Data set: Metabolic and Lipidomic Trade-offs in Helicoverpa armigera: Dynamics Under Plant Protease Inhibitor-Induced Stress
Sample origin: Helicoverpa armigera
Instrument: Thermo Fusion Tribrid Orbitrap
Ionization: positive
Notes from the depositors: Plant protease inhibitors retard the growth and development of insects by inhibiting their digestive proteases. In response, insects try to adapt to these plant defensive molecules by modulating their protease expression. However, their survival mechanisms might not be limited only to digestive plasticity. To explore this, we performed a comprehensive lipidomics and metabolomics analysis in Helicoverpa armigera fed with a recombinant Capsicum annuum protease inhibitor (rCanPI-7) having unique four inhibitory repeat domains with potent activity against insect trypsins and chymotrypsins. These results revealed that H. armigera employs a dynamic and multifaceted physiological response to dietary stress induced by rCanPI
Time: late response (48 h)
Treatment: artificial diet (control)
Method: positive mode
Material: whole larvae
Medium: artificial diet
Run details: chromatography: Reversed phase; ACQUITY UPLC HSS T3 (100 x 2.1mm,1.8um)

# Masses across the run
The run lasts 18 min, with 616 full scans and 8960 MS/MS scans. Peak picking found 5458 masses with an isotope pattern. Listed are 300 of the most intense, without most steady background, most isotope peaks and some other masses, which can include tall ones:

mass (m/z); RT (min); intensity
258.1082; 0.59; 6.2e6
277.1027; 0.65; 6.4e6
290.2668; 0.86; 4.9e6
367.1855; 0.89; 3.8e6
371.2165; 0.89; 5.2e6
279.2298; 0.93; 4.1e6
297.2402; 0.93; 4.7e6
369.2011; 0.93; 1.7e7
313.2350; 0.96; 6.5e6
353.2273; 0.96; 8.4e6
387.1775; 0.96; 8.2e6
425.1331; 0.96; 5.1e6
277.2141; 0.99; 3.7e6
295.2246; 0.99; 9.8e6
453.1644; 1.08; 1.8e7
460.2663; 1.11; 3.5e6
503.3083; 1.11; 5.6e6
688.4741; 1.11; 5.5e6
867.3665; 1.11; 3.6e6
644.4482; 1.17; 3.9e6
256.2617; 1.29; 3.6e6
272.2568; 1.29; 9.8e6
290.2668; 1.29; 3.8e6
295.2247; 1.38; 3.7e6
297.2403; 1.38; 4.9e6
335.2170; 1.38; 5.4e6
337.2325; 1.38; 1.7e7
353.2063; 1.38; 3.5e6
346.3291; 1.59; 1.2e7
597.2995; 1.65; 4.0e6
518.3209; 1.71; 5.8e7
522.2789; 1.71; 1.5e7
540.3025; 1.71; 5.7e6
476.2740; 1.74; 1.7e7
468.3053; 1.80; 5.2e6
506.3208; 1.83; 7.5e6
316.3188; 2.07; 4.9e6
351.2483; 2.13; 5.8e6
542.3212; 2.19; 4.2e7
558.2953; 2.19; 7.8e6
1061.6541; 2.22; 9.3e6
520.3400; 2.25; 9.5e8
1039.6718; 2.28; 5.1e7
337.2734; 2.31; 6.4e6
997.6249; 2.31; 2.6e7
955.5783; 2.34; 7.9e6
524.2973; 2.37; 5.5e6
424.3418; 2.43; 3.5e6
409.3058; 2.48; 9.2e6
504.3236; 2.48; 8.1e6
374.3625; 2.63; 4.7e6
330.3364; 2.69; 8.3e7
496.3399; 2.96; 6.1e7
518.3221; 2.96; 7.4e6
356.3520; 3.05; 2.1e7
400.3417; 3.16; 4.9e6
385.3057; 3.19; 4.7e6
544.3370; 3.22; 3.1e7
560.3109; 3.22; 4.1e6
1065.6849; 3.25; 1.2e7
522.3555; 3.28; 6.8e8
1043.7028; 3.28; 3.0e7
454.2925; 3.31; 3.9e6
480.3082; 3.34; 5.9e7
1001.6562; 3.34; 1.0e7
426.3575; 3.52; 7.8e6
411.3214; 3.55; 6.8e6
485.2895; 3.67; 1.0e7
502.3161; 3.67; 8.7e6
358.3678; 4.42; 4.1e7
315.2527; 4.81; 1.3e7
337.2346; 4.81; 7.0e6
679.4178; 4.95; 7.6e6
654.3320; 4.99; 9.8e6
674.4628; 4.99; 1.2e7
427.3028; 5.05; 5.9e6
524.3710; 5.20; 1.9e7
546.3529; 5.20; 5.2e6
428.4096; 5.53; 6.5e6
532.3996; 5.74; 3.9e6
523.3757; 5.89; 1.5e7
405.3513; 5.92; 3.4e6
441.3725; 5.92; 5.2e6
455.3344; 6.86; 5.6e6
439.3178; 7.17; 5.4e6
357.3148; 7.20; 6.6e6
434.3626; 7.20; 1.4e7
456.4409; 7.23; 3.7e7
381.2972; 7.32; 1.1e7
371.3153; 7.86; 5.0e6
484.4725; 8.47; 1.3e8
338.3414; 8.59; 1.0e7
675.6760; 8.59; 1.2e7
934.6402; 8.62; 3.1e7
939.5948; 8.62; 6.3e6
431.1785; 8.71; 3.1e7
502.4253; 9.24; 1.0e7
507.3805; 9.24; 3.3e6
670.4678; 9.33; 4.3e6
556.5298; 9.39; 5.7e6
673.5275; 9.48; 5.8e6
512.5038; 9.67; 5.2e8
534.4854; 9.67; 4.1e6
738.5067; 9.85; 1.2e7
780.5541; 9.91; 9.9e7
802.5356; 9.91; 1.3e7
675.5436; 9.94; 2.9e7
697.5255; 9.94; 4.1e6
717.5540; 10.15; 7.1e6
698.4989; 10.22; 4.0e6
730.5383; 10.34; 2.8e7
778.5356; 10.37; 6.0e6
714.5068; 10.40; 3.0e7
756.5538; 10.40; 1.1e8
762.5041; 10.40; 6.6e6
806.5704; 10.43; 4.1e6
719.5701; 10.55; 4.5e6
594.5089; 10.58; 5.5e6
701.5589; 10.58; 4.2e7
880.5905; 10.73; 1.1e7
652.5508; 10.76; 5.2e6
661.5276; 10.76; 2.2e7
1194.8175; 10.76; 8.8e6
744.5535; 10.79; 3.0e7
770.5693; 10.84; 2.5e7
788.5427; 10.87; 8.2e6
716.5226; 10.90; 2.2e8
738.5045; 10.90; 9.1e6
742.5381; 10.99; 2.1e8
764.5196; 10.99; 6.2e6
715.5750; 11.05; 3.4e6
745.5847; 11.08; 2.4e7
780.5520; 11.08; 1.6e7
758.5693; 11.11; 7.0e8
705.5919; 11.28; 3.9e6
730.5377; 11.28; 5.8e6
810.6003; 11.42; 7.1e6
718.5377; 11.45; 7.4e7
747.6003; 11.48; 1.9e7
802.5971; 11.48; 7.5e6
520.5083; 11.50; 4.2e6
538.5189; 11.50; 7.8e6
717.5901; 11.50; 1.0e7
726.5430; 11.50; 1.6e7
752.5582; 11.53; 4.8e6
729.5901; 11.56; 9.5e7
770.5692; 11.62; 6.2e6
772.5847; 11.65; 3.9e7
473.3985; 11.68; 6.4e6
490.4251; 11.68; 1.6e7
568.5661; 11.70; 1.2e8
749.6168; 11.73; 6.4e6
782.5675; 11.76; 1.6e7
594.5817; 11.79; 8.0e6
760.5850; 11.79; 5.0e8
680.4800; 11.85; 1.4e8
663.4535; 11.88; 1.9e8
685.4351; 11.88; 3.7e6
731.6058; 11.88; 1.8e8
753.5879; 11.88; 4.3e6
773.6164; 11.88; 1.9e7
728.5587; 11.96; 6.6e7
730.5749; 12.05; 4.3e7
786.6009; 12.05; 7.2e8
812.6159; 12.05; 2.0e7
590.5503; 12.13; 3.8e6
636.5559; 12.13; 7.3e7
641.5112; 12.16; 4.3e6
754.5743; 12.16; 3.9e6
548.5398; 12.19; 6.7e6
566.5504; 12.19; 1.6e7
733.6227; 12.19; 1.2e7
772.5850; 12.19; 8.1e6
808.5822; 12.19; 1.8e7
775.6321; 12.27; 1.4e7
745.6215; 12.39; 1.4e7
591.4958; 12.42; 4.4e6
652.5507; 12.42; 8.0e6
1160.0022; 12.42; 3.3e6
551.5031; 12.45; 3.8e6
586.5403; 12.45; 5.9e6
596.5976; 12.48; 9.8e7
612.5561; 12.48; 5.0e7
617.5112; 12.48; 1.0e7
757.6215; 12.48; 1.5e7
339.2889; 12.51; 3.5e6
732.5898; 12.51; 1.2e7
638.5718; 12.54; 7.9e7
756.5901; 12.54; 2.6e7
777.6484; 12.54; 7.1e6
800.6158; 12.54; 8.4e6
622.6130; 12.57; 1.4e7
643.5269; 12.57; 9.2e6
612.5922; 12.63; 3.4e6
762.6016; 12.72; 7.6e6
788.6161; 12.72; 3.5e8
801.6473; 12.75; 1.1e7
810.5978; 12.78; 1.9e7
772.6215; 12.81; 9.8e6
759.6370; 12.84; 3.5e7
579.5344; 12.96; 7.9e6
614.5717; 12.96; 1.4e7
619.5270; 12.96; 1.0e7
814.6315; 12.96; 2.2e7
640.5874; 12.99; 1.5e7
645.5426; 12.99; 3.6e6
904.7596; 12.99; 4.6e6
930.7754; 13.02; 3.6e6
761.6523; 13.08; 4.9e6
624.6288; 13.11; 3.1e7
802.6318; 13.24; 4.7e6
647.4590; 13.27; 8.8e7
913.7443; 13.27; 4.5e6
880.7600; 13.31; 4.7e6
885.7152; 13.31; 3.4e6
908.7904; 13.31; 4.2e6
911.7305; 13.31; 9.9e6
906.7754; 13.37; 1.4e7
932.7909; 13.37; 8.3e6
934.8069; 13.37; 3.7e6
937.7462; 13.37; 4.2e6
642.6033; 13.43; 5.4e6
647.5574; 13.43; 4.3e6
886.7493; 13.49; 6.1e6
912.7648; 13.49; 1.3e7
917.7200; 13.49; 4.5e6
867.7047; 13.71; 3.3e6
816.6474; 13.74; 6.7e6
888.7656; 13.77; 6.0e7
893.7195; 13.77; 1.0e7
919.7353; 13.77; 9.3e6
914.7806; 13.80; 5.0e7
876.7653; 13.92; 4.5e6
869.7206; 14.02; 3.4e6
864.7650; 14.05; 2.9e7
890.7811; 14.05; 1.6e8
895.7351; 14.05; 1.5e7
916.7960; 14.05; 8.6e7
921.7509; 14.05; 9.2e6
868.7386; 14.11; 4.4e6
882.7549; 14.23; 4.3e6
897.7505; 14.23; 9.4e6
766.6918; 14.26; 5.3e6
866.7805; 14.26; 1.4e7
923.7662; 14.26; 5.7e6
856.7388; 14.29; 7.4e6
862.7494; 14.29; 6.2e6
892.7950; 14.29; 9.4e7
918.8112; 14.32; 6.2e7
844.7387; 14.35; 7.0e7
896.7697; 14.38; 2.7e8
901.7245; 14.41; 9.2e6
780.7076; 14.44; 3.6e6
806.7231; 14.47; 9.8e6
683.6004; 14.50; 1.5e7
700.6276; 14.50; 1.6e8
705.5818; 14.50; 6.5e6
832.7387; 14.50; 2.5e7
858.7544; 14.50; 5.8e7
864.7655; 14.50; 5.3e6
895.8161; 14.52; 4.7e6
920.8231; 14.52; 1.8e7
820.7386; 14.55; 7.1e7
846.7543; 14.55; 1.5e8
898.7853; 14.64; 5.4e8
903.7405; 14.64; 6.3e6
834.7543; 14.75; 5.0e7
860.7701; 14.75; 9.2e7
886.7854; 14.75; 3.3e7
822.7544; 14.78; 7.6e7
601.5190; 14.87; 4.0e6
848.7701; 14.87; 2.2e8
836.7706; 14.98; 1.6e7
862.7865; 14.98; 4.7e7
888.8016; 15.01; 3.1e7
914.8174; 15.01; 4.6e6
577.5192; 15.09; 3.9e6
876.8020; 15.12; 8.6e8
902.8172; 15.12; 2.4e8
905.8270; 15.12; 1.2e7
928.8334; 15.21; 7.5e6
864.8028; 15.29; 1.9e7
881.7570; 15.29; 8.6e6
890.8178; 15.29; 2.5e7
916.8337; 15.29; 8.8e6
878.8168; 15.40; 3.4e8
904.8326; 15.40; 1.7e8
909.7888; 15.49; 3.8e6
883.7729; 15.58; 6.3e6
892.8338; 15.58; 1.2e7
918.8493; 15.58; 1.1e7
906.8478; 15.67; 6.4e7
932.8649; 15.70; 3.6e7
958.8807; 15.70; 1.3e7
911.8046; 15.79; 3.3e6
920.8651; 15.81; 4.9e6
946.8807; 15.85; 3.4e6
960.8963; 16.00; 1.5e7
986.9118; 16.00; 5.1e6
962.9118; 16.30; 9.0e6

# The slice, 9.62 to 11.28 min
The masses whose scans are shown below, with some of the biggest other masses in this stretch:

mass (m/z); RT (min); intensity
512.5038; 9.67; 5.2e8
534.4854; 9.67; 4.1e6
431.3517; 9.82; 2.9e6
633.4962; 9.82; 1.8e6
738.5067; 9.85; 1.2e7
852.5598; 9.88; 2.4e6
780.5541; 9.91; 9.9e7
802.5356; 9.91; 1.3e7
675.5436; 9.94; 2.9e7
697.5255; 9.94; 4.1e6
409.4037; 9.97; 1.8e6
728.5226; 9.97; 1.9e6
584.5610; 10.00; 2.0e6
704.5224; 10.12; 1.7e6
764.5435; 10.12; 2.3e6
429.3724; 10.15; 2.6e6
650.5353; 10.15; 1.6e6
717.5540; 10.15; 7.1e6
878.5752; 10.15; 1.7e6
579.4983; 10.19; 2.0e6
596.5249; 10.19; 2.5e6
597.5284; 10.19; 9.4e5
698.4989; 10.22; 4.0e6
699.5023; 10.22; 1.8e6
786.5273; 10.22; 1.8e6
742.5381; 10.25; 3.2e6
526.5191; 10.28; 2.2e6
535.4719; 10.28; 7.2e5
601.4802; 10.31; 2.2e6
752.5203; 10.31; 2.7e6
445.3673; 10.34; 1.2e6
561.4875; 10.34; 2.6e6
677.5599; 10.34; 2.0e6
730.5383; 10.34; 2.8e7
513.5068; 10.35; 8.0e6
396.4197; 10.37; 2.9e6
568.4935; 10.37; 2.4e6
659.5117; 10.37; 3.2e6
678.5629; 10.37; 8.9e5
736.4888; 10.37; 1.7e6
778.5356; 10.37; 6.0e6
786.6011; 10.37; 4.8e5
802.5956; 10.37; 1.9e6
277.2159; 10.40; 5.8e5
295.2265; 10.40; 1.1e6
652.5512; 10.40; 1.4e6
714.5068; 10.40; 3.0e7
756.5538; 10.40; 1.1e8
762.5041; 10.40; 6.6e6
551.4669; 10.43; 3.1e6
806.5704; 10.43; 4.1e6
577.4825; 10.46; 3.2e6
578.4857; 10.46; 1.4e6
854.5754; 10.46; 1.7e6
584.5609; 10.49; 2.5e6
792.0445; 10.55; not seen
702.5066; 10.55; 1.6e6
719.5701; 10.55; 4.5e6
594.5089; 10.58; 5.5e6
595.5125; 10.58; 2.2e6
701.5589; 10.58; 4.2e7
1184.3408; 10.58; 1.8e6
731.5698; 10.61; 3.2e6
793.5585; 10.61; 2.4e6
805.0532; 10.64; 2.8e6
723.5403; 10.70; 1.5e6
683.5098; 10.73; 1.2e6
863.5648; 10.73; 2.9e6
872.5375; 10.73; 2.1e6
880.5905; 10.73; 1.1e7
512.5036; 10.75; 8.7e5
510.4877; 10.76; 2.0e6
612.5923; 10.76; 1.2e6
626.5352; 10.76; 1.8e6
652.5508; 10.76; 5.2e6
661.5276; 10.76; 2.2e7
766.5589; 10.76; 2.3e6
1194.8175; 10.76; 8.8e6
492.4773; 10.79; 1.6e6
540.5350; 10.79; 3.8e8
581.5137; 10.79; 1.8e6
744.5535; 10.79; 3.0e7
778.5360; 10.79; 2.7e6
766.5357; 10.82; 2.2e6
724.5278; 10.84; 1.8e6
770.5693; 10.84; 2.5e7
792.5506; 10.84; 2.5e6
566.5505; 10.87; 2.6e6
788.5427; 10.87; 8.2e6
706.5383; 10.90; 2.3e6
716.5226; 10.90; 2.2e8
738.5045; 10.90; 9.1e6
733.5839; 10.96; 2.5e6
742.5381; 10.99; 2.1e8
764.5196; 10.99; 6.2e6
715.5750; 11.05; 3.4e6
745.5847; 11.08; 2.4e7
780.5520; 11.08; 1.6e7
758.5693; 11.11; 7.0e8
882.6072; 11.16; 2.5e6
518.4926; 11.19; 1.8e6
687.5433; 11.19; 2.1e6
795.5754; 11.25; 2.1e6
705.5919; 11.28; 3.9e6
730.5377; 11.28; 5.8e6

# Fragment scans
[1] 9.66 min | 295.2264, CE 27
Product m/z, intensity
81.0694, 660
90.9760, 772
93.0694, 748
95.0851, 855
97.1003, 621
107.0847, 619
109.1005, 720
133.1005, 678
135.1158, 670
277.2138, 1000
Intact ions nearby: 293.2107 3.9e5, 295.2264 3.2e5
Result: Composition C18H31O3+; not identified further. Estimated probability 1.00.
Peaks: 81.0694 C6H9+; 93.0694 C7H9+; 95.0851 C7H11+; 97.1003 C7H13+; 107.0847 C8H11+; 109.1005 C8H13+; 133.1005 C10H13+; 135.1158 C10H15+; 277.2138 C18H29O2+

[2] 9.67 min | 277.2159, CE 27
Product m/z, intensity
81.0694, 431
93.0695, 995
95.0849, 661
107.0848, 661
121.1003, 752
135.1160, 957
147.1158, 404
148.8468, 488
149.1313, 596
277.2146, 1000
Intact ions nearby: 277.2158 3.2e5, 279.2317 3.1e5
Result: Composition C18H29O2+; not identified further. Estimated probability 1.00. Likely class: Fatty Acyls.
Peaks: 81.0694 C6H9+; 93.0695 C7H9+; 95.0849 C7H11+; 107.0848 C8H11+; 121.1003 C9H13+; 135.1160 C10H15+; 147.1158 C11H15+; 149.1313 C11H17+; 277.2146 precursor

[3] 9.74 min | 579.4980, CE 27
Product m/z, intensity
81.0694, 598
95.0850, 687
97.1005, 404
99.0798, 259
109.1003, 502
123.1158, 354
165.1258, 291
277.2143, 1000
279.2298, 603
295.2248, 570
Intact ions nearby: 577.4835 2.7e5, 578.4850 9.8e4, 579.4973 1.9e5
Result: Best ion formula, uncertain: C36H67O5+. Another ion of the same compound would help confirm this. Estimated probability 0.71.
Peaks: 81.0694 C6H9+; 95.0850 C7H11+; 97.1005 C7H13+; 99.0798 C6H11O+; 109.1003 C8H13+; 123.1158 C9H15+; 165.1258 C11H17O+; 277.2143 C18H29O2+; 279.2298 C18H31O2+; 295.2248 C18H31O3+

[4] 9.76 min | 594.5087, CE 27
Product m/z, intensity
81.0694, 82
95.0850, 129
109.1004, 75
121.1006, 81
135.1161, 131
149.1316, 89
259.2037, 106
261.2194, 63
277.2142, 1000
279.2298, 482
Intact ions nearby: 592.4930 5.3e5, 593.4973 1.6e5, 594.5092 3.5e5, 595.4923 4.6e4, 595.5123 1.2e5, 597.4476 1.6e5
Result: C36H68NO5+; most likely C36H64O5 as [M+NH4]+. No structure assigned. Estimated probability 0.94. Likely class: Fatty Acyls.
Peaks: 81.0694 C6H9+; 95.0850 C7H11+; 109.1004 C8H13+; 121.1006 C9H13+; 135.1161 C10H15+; 149.1316 C11H17+; 259.2037 C18H27O+; 261.2194 C18H29O+; 277.2142 C18H29O2+; 279.2298 C18H31O2+

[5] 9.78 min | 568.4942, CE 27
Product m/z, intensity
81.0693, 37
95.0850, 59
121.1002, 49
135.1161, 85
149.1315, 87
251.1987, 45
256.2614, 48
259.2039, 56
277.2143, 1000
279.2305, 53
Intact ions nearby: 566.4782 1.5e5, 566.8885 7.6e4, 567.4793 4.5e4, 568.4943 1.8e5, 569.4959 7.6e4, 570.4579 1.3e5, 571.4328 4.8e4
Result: C34H66NO5+; most likely C34H62O5 as [M+NH4]+. No structure assigned. Estimated probability 0.96. Likely class: Fatty Acyls.
Peaks: 95.0850 C7H11+; 121.1002 C9H13+; 135.1161 C10H15+; 149.1315 C11H17+; 251.1987 C16H27O2+; 256.2614 C16H34NO+; 259.2039 C18H27O+; 277.2143 C18H29O2+; 279.2305 C18H31O2+

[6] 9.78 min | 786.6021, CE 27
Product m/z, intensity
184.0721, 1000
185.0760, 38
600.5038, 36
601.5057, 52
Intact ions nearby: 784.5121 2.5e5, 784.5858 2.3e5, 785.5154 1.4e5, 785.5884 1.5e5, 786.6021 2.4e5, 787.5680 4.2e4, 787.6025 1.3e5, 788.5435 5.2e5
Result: PC 36:2, C44H84NO8P, [M+H]+; phosphatidylcholine by its class-specific fragments.
Peaks: 184.0721 C5H15NO4P+

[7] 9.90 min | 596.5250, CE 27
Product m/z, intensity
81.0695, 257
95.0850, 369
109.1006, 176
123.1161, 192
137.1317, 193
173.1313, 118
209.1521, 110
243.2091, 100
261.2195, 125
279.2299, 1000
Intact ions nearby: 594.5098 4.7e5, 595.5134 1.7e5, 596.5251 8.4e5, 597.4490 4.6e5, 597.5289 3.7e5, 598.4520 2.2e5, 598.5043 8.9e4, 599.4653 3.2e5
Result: C36H70NO5+; most likely C36H66O5 as [M+NH4]+. No structure assigned. Estimated probability 0.77.
Chance of each structure for C36H66O5 [M+NH4]+: 8% CCCCCC=CCC(CCCCCCCCC(=O)O)OC(CC=CCCCCC)CCCCCCCCC(=O)O; 6% CCCCCCC(O)CC=CCCCCCCCC(=O)OC(CC=CCCCCCCCC(=O)O)CCCCCC; 3% 13-[(Z)-13-hydroxyoctadec-9-enoyl]oxyoctadec-9-enoic acid, CCCCCC(O)CCC=CCCCCCCCC(=O)OC(CCC=CCCCCCCCC(=O)O)CCCCC; 83% something else
Peaks: 81.0695 C6H9+; 95.0850 C7H11+; 109.1006 C8H13+; 123.1161 C9H15+; 137.1317 C10H17+; 173.1313 C13H17+; 209.1521 C13H21O2+; 243.2091 C18H27+; 261.2195 C18H29O+; 279.2299 C18H31O2+

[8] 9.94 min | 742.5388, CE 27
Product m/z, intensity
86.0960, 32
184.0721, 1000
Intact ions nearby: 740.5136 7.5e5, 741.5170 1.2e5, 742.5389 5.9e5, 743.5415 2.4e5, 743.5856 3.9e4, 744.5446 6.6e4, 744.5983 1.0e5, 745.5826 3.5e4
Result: Composition C41H77NO8P+; not identified further. Estimated probability 1.00. Likely class: Glycerophospholipids.
Peaks: 184.0721 C5H15NO4P+

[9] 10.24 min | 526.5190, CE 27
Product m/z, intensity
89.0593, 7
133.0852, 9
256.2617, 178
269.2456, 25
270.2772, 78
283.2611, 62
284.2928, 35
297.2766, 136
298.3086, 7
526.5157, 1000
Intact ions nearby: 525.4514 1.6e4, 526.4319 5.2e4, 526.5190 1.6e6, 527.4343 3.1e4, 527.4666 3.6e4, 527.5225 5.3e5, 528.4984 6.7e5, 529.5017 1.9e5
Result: Best ion formula, uncertain: C33H68NO3+. Estimated probability 0.77.
Peaks: 256.2617 C16H34NO+; 269.2456 C17H33O2+; 270.2772 C17H36NO+; 283.2611 C18H35O2+; 284.2928 C18H38NO+; 297.2766 C19H37O2+; 526.5157 precursor

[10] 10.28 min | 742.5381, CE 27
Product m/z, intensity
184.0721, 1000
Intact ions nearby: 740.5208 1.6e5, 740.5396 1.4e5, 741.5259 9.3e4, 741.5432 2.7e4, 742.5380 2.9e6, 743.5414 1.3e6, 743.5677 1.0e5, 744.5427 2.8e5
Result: C41H77NO8P+; most likely C41H76NO8P as [M+H]+. No structure assigned. Estimated probability 0.98. Likely class: Glycerophospholipids.
Peaks: 184.0721 C5H15NO4P+

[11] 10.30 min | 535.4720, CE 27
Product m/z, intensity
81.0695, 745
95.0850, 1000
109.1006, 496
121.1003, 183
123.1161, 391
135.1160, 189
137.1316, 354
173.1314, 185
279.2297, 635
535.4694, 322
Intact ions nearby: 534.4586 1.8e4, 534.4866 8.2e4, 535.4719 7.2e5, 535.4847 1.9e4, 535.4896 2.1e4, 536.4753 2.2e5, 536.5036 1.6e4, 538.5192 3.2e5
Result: Composition C34H63O4+; not identified further. Estimated probability 0.92.
Peaks: 81.0695 C6H9+; 95.0850 C7H11+; 109.1006 C8H13+; 121.1003 C9H13+; 123.1161 C9H15+; 135.1160 C10H15+; 137.1316 C10H17+; 173.1314 C13H17+; 279.2297 C18H31O2+; 535.4694 precursor

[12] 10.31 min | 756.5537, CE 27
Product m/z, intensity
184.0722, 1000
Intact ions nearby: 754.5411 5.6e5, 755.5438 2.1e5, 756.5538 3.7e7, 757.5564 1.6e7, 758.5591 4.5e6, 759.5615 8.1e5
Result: C42H79NO8P+; most likely C42H78NO8P as [M+H]+. No structure assigned. Estimated probability 0.93. Likely class: Glycerophospholipids.
Peaks: 184.0722 C5H15NO4P+

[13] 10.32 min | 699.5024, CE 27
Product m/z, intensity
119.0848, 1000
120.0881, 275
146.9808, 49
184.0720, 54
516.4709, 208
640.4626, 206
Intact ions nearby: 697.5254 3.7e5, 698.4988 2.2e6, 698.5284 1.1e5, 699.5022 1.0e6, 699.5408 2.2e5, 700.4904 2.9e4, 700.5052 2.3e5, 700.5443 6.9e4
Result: Best ion formula, uncertain: C42H68NO7+. What was isolated is the M+1 isotope of that ion. Estimated probability 0.71.

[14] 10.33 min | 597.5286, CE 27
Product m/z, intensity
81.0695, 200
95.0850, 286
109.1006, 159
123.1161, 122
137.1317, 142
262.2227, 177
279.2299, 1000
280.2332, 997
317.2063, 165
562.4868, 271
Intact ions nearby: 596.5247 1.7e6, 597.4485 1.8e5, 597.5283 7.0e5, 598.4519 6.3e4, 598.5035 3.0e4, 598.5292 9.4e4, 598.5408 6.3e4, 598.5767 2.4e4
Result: C36H70NO5+; most likely C36H66O5 as [M+NH4]+. No structure assigned. Estimated probability 0.88. Likely class: Fatty Acyls. What was isolated is the M+1 isotope of that ion.

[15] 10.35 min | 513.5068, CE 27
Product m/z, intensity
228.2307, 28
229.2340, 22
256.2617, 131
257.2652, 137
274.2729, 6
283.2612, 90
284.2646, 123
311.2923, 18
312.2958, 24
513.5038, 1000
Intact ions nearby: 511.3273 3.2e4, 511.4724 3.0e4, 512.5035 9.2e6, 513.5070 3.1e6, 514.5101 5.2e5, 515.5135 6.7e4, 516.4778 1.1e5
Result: Composition C32H66NO3+; not identified further. What was isolated is the M+1 isotope of that ion.

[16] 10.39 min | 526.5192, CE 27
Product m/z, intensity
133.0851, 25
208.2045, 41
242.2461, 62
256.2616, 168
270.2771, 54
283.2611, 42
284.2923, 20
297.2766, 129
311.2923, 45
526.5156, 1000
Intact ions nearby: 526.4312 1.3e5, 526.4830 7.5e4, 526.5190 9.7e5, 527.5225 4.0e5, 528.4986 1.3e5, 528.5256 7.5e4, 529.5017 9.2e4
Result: Best ion formula, uncertain: C33H68NO3+. Estimated probability 0.77.
Peaks: 208.2045 C14H26N+; 242.2461 C15H32NO+; 256.2616 C16H34NO+; 270.2771 C17H36NO+; 283.2611 C18H35O2+; 284.2923 C18H38NO+; 297.2766 C19H37O2+; 311.2923 C20H39O2+; 526.5156 precursor

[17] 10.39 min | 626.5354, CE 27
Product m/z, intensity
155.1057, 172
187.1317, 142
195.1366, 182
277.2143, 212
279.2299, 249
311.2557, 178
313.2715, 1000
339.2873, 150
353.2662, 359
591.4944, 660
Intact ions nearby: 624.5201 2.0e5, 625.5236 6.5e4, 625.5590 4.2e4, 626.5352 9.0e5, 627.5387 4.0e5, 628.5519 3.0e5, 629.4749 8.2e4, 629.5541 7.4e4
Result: Best ion formula, uncertain: C37H72NO6+.
Peaks: 155.1057 C9H15O2+; 187.1317 C10H19O3+; 195.1366 C12H19O2+; 277.2143 C18H29O2+; 279.2299 C18H31O2+; 311.2557 C19H35O3+; 313.2715 C19H37O3+; 339.2873 C21H39O3+; 353.2662 C21H37O4+; 591.4944 C37H67O5+

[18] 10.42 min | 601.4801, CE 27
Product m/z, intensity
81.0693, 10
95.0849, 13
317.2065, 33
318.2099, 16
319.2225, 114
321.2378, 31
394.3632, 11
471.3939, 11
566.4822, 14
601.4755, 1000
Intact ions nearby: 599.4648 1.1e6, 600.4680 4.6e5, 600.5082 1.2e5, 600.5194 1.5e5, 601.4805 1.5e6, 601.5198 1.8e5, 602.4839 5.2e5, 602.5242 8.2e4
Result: C36H66NaO5+; most likely C36H66O5 as [M+Na]+. No structure assigned. Another ion of the same compound would help confirm this. Estimated probability 0.74.
Peaks: 81.0693 C6H9+; 95.0849 C7H11+; 317.2065 C18H30NaO3+; 319.2225 C18H32NaO3+; 321.2378 C18H34NaO3+; 601.4755 precursor

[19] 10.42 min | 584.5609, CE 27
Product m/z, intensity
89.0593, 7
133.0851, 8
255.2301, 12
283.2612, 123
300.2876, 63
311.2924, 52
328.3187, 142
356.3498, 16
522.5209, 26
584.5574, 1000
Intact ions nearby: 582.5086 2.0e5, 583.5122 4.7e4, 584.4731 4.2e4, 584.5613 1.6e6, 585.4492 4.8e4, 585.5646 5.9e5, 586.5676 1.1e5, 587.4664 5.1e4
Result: Best ion formula, uncertain: C36H74NO4+. Estimated probability 0.73.
Peaks: 255.2301 C16H31O2+; 283.2612 C18H35O2+; 300.2876 C18H38NO2+; 311.2924 C20H39O2+; 328.3187 C20H42NO2+; 356.3498 C22H46NO2+; 522.5209 C34H68NO2+; 584.5574 precursor

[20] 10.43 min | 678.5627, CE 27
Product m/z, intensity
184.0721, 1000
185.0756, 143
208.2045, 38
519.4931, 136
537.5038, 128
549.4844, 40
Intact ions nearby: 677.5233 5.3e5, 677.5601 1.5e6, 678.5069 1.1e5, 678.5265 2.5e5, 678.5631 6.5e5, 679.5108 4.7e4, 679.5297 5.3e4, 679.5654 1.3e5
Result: Likely the lipid SM 32:0;O2 (C37H77N2O6P, [M+H]+). What was isolated is the M+1 isotope of that ion. Estimated probability 0.86.

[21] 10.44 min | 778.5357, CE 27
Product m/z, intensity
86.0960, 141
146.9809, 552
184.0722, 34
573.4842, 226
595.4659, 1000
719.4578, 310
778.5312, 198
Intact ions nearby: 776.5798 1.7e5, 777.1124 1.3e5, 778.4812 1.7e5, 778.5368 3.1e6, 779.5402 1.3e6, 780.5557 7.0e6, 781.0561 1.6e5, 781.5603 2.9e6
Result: Elutes with scan 12, and together they fit one molecule, C42H78NO8P, as [M+H]+ there and [M+Na]+ here. That would make the ion C42H78NNaO8P+.
Peaks: 86.0960 C5H12N+; 146.9809 C2H5NaO4P+; 719.4578 C39H69NaO8P+; 778.5312 precursor

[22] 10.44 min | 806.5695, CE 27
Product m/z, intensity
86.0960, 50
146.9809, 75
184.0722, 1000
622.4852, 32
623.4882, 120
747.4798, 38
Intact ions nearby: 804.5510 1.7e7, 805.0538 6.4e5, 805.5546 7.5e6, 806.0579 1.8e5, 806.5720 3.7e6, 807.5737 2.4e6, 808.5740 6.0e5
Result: C46H81NO8P+; most likely C46H80NO8P as [M+H]+. No structure assigned. Estimated probability 0.91. Likely class: Glycerophospholipids.
Peaks: 86.0960 C5H12N+; 184.0722 C5H15NO4P+; 623.4882 C40H65NO4+•

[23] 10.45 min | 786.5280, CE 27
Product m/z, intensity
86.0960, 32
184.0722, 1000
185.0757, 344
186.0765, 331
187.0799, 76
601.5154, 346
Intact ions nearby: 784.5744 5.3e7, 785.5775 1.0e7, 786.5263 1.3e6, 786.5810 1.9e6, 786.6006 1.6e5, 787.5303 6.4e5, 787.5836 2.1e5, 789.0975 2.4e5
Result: Likely the lipid PS 36:3 (C42H76NO10P, [M+H]+). A better scan would help confirm this. Estimated probability 0.90. The spectrum may be mixed.
Peaks: 184.0722 C5H15NO4P+; 601.5154 C39H69O4+

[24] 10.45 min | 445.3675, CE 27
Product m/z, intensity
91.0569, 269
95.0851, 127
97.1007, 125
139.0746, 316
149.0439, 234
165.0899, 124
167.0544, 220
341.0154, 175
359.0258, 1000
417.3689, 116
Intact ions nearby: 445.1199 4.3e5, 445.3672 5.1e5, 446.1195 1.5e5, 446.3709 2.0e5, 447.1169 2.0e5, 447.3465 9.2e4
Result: Best ion formula, uncertain: C29H49O3+. Some main peaks are unassigned, so the spectrum may be mixed.

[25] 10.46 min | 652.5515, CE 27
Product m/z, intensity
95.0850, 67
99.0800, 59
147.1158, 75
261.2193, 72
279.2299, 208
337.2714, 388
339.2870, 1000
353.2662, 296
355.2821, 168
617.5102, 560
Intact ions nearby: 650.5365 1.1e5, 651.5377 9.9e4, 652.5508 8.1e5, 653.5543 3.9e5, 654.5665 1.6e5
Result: Best ion formula, uncertain: C39H74NO6+.
Peaks: 95.0850 C7H11+; 99.0800 C6H11O+; 147.1158 C11H15+; 261.2193 C18H29O+; 279.2299 C18H31O2+; 337.2714 C21H37O3+; 339.2870 C21H39O3+; 353.2662 C21H37O4+; 355.2821 C21H39O4+; 617.5102 C39H69O5+

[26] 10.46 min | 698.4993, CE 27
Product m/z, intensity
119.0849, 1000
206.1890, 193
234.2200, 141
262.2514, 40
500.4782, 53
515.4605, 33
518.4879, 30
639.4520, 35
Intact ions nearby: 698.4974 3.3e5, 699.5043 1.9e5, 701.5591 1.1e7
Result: Best ion formula, uncertain: C42H68NO7+. A better scan would help confirm this. Estimated probability 0.71.
Chance of each structure for C42H64O7 [M+NH4]+: 21% CCCCCCCCCCCCCCCCCC(=O)OCC(O)C1OC(c2ccc(C)c(C)c2)OC2COC(c3ccc(C)c(C)c3)OC21; 79% something else
Peaks: 119.0849 C9H11+; 206.1890 C14H24N+; 234.2200 C16H28N+; 500.4782 C34H62NO+

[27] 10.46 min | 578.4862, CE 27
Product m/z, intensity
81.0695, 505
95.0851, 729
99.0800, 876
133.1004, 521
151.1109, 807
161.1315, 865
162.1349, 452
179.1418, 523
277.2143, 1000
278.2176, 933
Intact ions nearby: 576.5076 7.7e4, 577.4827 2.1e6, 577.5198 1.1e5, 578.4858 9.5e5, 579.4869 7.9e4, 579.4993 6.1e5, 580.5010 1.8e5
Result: Fragments with one fitting formula: 161.1315 C12H17+, 151.1109 C10H15O+, 133.1004 C10H13+, 99.0800 C6H11O+, 95.0851 C7H11+, 81.0695 C6H9+. No confident formula. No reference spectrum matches.

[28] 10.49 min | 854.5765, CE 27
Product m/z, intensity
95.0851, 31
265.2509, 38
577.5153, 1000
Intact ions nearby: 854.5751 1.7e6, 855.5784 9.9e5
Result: [M+NH4]+ of PI 34:1, C43H81O13P (rule-based lipid annotation).
Peaks: 577.5153 C37H69O4+

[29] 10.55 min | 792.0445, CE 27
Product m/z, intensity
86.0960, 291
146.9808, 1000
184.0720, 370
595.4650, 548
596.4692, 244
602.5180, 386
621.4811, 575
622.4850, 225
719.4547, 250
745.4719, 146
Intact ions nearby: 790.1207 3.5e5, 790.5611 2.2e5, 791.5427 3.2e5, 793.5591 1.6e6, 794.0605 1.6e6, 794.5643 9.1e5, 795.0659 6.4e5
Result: Fragments with one fitting formula: 86.0960 C5H12N+. No confident formula. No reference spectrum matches.

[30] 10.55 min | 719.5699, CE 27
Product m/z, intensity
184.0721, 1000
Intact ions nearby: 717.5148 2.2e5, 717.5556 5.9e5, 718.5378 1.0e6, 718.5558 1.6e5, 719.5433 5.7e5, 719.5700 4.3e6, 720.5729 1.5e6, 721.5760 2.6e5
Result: C39H80N2O7P+; most likely C39H79N2O7P as [M+H]+. No structure assigned. Estimated probability 0.91.
Peaks: 184.0721 C5H15NO4P+

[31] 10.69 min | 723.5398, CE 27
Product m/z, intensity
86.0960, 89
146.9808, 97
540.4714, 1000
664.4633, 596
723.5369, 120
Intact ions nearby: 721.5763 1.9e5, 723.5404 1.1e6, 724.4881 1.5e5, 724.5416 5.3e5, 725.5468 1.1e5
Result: [M+Na]+ of SM 34:2;O2, C39H77N2O6P. Estimated probability 0.99.
Peaks: 86.0960 C5H12N+; 146.9808 C2H5NaO4P+; 540.4714 C34H63NNaO2+; 664.4633 C36H68NNaO6P+; 723.5369 precursor

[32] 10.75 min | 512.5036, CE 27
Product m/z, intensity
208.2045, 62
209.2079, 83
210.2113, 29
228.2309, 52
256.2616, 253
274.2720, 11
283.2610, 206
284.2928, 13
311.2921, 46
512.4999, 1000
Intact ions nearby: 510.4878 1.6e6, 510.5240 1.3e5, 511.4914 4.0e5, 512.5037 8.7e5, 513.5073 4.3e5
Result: Best ion formula, uncertain: C32H66NO3+. Estimated probability 0.88.
Peaks: 208.2045 C14H26N+; 228.2309 C14H30NO+; 256.2616 C16H34NO+; 274.2720 C16H36NO2+; 283.2610 C18H35O2+; 284.2928 C18H38NO+; 311.2921 C20H39O2+; 512.4999 precursor

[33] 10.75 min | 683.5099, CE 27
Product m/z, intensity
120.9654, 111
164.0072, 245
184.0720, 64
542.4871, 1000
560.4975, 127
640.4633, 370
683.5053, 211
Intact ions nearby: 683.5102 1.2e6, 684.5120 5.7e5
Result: Composition C36H73N2NaO6P+; not identified further. Estimated probability 0.97. Likely class: Organic phosphoric acids and derivatives.
Peaks: 164.0072 C2H8NNaO4P+; 542.4871 C34H65NNaO2+; 560.4975 C34H67NNaO3+; 640.4633 C34H68NNaO6P+; 683.5053 precursor

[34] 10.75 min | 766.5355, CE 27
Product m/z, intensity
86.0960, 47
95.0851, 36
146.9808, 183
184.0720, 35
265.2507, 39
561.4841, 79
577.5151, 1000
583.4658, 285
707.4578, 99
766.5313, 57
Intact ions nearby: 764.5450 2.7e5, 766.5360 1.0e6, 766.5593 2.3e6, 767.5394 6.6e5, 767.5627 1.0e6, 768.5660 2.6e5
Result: C41H78NNaO8P+; most likely C41H78NO8P as [M+Na]+. No structure assigned. Estimated probability 0.97. Likely class: Glycerophospholipids.
Peaks: 86.0960 C5H12N+; 146.9808 C2H5NaO4P+; 707.4578 C38H69NaO8P+; 766.5313 precursor

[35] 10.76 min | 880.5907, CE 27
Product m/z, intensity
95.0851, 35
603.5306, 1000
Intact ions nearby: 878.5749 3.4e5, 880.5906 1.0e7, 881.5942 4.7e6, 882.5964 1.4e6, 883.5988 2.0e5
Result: phosphatidylinositol; PI 36:2; C45H83O13P; [M+NH4]+.
Peaks: 603.5306 C39H71O4+

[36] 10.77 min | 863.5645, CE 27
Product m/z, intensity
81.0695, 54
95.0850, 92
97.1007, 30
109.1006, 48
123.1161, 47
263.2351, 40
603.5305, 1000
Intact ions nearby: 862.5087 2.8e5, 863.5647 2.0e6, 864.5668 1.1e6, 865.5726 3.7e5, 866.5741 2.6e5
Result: Elutes with scan 35, and together they fit one molecule, C45H83O13P, as [M+NH4]+ there and [M+H]+ here. Tentatively the lipid PI 36:2 (C45H83O13P, [M+H]+). Estimated probability 0.57.
Peaks: 81.0695 C6H9+; 95.0850 C7H11+; 109.1006 C8H13+; 123.1161 C9H15+; 263.2351 C18H31O+; 603.5305 C39H71O4+

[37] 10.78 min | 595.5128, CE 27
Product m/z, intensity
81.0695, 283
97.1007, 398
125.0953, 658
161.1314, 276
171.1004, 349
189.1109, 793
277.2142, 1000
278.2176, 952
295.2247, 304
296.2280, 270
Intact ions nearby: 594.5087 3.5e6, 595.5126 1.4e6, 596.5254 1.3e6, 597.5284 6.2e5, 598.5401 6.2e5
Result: C36H68NO5+; most likely C36H64O5 as [M+NH4]+. No structure assigned. What was isolated is the M+1 isotope of that ion. Estimated probability 0.83.

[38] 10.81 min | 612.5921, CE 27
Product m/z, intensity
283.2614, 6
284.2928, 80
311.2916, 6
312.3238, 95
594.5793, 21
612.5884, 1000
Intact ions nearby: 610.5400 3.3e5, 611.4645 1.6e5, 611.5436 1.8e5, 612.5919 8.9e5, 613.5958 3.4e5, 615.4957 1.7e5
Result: Tentatively the lipid Cer 38:0;O3 (C38H77NO4, [M+H]+). Estimated probability 0.64.
Peaks: 283.2614 C18H35O2+; 284.2928 C18H38NO+; 311.2916 C20H39O2+; 312.3238 C20H42NO+; 594.5793 C38H76NO3+; 612.5884 precursor

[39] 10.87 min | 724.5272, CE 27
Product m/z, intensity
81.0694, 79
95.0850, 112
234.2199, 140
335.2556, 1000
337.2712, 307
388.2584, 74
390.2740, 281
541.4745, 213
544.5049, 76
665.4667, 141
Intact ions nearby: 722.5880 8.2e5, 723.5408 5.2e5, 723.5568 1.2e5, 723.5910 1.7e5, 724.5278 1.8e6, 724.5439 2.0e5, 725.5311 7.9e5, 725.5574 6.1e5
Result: C41H75NO7P+; most likely C41H74NO7P as [M+H]+. No structure assigned. Estimated probability 0.96. Likely class: Glycerophospholipids.
Peaks: 81.0694 C6H9+; 95.0850 C7H11+; 234.2199 C16H28N+; 335.2556 C21H35O3+; 337.2712 C21H37O3+; 388.2584 C20H39NO4P+; 390.2740 C20H41NO4P+; 541.4745 C40H61+; 544.5049 C36H66NO2+

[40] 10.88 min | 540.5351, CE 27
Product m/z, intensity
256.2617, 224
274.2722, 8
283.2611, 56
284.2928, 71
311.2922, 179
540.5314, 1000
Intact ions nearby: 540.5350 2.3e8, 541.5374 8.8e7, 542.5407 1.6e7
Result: Composition C34H70NO3+; not identified further. Estimated probability 0.99.
Peaks: 256.2617 C16H34NO+; 283.2611 C18H35O2+; 284.2928 C18H38NO+; 311.2922 C20H39O2+; 540.5314 precursor

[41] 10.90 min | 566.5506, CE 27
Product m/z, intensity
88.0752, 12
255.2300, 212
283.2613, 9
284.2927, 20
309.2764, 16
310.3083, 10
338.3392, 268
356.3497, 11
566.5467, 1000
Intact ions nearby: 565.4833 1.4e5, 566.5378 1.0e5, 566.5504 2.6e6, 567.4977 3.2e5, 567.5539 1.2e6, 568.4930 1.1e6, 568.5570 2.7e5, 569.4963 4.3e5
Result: Best ion formula, uncertain: C36H72NO3+. Estimated probability 0.78.
Peaks: 88.0752 C4H10NO+; 255.2300 C16H31O2+; 284.2927 C18H38NO+; 309.2764 C20H37O2+; 338.3392 C22H44NO+; 356.3497 C22H46NO2+; 566.5467 precursor

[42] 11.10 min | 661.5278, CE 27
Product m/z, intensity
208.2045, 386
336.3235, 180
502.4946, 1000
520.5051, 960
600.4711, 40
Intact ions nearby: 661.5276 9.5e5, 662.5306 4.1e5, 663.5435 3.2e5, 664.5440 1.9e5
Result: Tentative: PE-Cer 14:1;O2/20:0 (C36H73N2O6P, [M+H]+). Belongs to ceramide phosphoethanolamine.
Peaks: 502.4946 C34H64NO+; 520.5051 C34H66NO2+; 600.4711 C34H67NO5P+

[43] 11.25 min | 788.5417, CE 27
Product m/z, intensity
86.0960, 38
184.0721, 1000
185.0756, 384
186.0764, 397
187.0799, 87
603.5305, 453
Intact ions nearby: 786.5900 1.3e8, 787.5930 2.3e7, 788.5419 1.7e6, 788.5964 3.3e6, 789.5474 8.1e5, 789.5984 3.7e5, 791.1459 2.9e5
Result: Likely the lipid PS 36:2 (C42H78NO10P, [M+H]+). Estimated probability 0.90. The spectrum may be mixed.
Peaks: 184.0721 C5H15NO4P+; 603.5305 C39H71O4+

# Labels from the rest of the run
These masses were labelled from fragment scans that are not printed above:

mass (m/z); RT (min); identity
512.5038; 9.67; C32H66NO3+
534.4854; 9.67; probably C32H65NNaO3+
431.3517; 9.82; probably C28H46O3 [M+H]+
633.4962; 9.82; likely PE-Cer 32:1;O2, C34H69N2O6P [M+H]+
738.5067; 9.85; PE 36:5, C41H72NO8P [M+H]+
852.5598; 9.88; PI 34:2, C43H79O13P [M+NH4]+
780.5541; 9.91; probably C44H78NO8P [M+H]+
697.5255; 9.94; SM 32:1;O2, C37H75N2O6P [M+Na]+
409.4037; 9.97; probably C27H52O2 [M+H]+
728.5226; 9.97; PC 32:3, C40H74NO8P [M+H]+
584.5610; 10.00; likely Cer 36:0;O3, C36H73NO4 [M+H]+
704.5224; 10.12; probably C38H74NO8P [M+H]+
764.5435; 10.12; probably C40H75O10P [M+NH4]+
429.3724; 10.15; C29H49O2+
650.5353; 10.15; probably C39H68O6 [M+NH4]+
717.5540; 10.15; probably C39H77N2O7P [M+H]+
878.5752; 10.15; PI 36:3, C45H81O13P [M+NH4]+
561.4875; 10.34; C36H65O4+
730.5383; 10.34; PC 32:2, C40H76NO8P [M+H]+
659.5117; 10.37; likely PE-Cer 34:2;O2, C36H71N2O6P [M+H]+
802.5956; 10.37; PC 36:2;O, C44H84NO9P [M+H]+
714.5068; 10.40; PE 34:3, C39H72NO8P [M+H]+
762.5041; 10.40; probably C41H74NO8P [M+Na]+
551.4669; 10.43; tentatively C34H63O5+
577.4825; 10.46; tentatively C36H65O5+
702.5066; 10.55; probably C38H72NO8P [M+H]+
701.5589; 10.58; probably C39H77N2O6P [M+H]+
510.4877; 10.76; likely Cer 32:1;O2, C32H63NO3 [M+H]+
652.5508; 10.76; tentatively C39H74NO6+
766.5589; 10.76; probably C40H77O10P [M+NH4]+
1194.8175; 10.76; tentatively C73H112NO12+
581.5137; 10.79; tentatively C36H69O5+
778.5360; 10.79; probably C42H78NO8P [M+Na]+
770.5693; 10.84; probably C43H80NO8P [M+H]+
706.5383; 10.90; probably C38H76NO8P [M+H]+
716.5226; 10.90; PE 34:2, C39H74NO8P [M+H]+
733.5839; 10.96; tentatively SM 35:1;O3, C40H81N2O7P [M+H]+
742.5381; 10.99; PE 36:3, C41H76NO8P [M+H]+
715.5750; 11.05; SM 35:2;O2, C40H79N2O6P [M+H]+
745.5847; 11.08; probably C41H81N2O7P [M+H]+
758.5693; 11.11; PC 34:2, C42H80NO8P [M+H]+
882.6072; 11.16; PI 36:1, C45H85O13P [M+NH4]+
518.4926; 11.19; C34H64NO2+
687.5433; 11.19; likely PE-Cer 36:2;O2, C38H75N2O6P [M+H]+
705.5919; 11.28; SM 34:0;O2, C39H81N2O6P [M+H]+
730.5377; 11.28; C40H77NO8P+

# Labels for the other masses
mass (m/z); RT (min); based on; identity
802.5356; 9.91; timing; probably [M+Na]+ of the molecule that gives 780.5541 (C44H78NO8P)
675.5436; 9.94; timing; probably [M+H]+ of the molecule that gives 697.5255 (SM 32:1;O2)
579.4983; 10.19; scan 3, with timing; probably [M+H]+ of the molecule that gives 596.5249 (C36H66O5)
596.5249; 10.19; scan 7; probably C36H66O5 [M+NH4]+
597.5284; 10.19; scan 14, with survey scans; probably an isotope peak of 596.5249
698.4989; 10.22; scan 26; tentatively C42H68NO7+
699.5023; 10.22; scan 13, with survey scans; probably an isotope peak of 698.4989
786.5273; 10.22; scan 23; likely PS 36:3, C42H76NO10P [M+H]+ (the spectrum may be mixed)
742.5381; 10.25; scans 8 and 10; probably C41H76NO8P [M+H]+
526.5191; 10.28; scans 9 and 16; tentatively C33H68NO3+
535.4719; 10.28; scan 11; C34H63O4+
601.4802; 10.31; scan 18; probably C36H66O5 [M+Na]+
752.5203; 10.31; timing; probably [M+Na]+ of the molecule that gives 730.5383 (PC 32:2)
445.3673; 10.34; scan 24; tentatively C29H49O3+ (the spectrum may be mixed)
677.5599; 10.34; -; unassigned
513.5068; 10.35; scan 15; perhaps an isotope peak of C32H66NO3+
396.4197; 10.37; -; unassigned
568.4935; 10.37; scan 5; probably C34H62O5 [M+NH4]+
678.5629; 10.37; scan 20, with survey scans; probably an isotope peak of 677.5599
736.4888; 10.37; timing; probably [M+Na]+ of the molecule that gives 714.5068 (PE 34:3)
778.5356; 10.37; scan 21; tentatively C42H78NNaO8P+
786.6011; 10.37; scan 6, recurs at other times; PC 36:2, C44H84NO8P [M+H]+ (perhaps background, or a peak's tail)
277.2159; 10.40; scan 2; C18H29O2+
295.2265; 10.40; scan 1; C18H31O3+
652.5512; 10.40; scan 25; tentatively C39H74NO6+
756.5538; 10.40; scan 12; probably C42H78NO8P [M+H]+
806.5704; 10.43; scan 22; probably C46H80NO8P [M+H]+
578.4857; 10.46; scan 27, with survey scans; probably an isotope peak of 577.4825
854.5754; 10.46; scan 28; PI 34:1, C43H81O13P [M+NH4]+
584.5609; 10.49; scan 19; tentatively C36H74NO4+
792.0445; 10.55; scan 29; unassigned
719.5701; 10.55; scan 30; probably C39H79N2O7P [M+H]+
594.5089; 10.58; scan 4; probably C36H64O5 [M+NH4]+
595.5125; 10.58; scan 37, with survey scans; probably an isotope peak of 594.5089
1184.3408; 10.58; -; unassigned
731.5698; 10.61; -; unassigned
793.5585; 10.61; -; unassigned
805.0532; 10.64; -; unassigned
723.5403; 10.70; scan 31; SM 34:2;O2, C39H77N2O6P [M+Na]+
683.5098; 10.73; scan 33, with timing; probably [M+Na]+ of the molecule that gives 661.5276 (tentatively PE-Cer 14:1;O2/20:0 or an isomer)
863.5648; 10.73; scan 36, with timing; probably [M+H]+ of the molecule that gives 880.5905 (PI 36:2)
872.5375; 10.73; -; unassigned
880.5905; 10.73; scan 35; PI 36:2, C45H83O13P [M+NH4]+
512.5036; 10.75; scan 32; tentatively C32H66NO3+
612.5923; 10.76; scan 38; tentatively Cer 38:0;O3, C38H77NO4 [M+H]+
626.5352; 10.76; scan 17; tentatively C37H72NO6+
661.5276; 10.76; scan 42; tentatively PE-Cer 14:1;O2/20:0 or an isomer, C36H73N2O6P [M+H]+
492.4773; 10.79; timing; probably [M+H-H2O]+ of the molecule that gives 510.4877 (likely Cer 32:1;O2)
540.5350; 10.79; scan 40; C34H70NO3+
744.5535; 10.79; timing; probably [M+H]+ of the molecule that gives 766.5357 (C41H78NO8P)
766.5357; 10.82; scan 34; probably C41H78NO8P [M+Na]+
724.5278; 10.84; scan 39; probably C41H74NO7P [M+H]+
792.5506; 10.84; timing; probably [M+Na]+ of the molecule that gives 770.5693 (C43H80NO8P)
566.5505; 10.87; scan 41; tentatively C36H72NO3+
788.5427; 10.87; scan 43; likely PS 36:2, C42H78NO10P [M+H]+ (the spectrum may be mixed)
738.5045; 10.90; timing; probably [M+Na]+ of the molecule that gives 716.5226 (PE 34:2)
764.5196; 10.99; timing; probably [M+Na]+ of the molecule that gives 742.5381 (PE 36:3)
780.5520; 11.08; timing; probably [M+Na]+ of the molecule that gives 758.5693 (PC 34:2)
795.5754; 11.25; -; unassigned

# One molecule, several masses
- At 9.91 min, 2 masses probably come from one molecule, C44H78NO8P: 780.5541 [M+H]+ and 802.5356 [M+Na]+.
- At 9.94 min, 2 masses probably come from one molecule, SM 32:1;O2 (C37H75N2O6P): 697.5255 [M+Na]+ and 675.5436 [M+H]+.
- At 10.19 min, 2 masses probably come from one molecule, C36H66O5: 596.5249 [M+NH4]+ and 579.4983 [M+H]+.
- At 10.34 min, 2 masses probably come from one molecule, PC 32:2 (C40H76NO8P): 730.5383 [M+H]+ and 752.5203 [M+Na]+.
- At 10.40 min, 2 masses probably come from one molecule, PE 34:3 (C39H72NO8P): 714.5068 [M+H]+ and 736.4888 [M+Na]+.
- At 10.73 min, 2 masses probably come from one molecule, PI 36:2 (C45H83O13P): 880.5905 [M+NH4]+ and 863.5648 [M+H]+.
- At 10.76 min, 2 masses probably come from one molecule, likely Cer 32:1;O2 (C32H63NO3): 510.4877 [M+H]+ and 492.4773 [M+H-H2O]+.
- At 10.76 min, 2 masses probably come from one molecule, tentatively PE-Cer 14:1;O2/20:0 or an isomer (C36H73N2O6P): 661.5276 [M+H]+ and 683.5098 [M+Na]+.
- At 10.82 min, 2 masses probably come from one molecule, C41H78NO8P: 766.5357 [M+Na]+ and 744.5535 [M+H]+.
- At 10.84 min, 2 masses probably come from one molecule, C43H80NO8P: 770.5693 [M+H]+ and 792.5506 [M+Na]+.
- At 10.90 min, 2 masses probably come from one molecule, PE 34:2 (C39H74NO8P): 716.5226 [M+H]+ and 738.5045 [M+Na]+.
- At 10.99 min, 2 masses probably come from one molecule, PE 36:3 (C41H76NO8P): 742.5381 [M+H]+ and 764.5196 [M+Na]+.
- At 11.11 min, 2 masses probably come from one molecule, PC 34:2 (C42H80NO8P): 758.5693 [M+H]+ and 780.5520 [M+Na]+.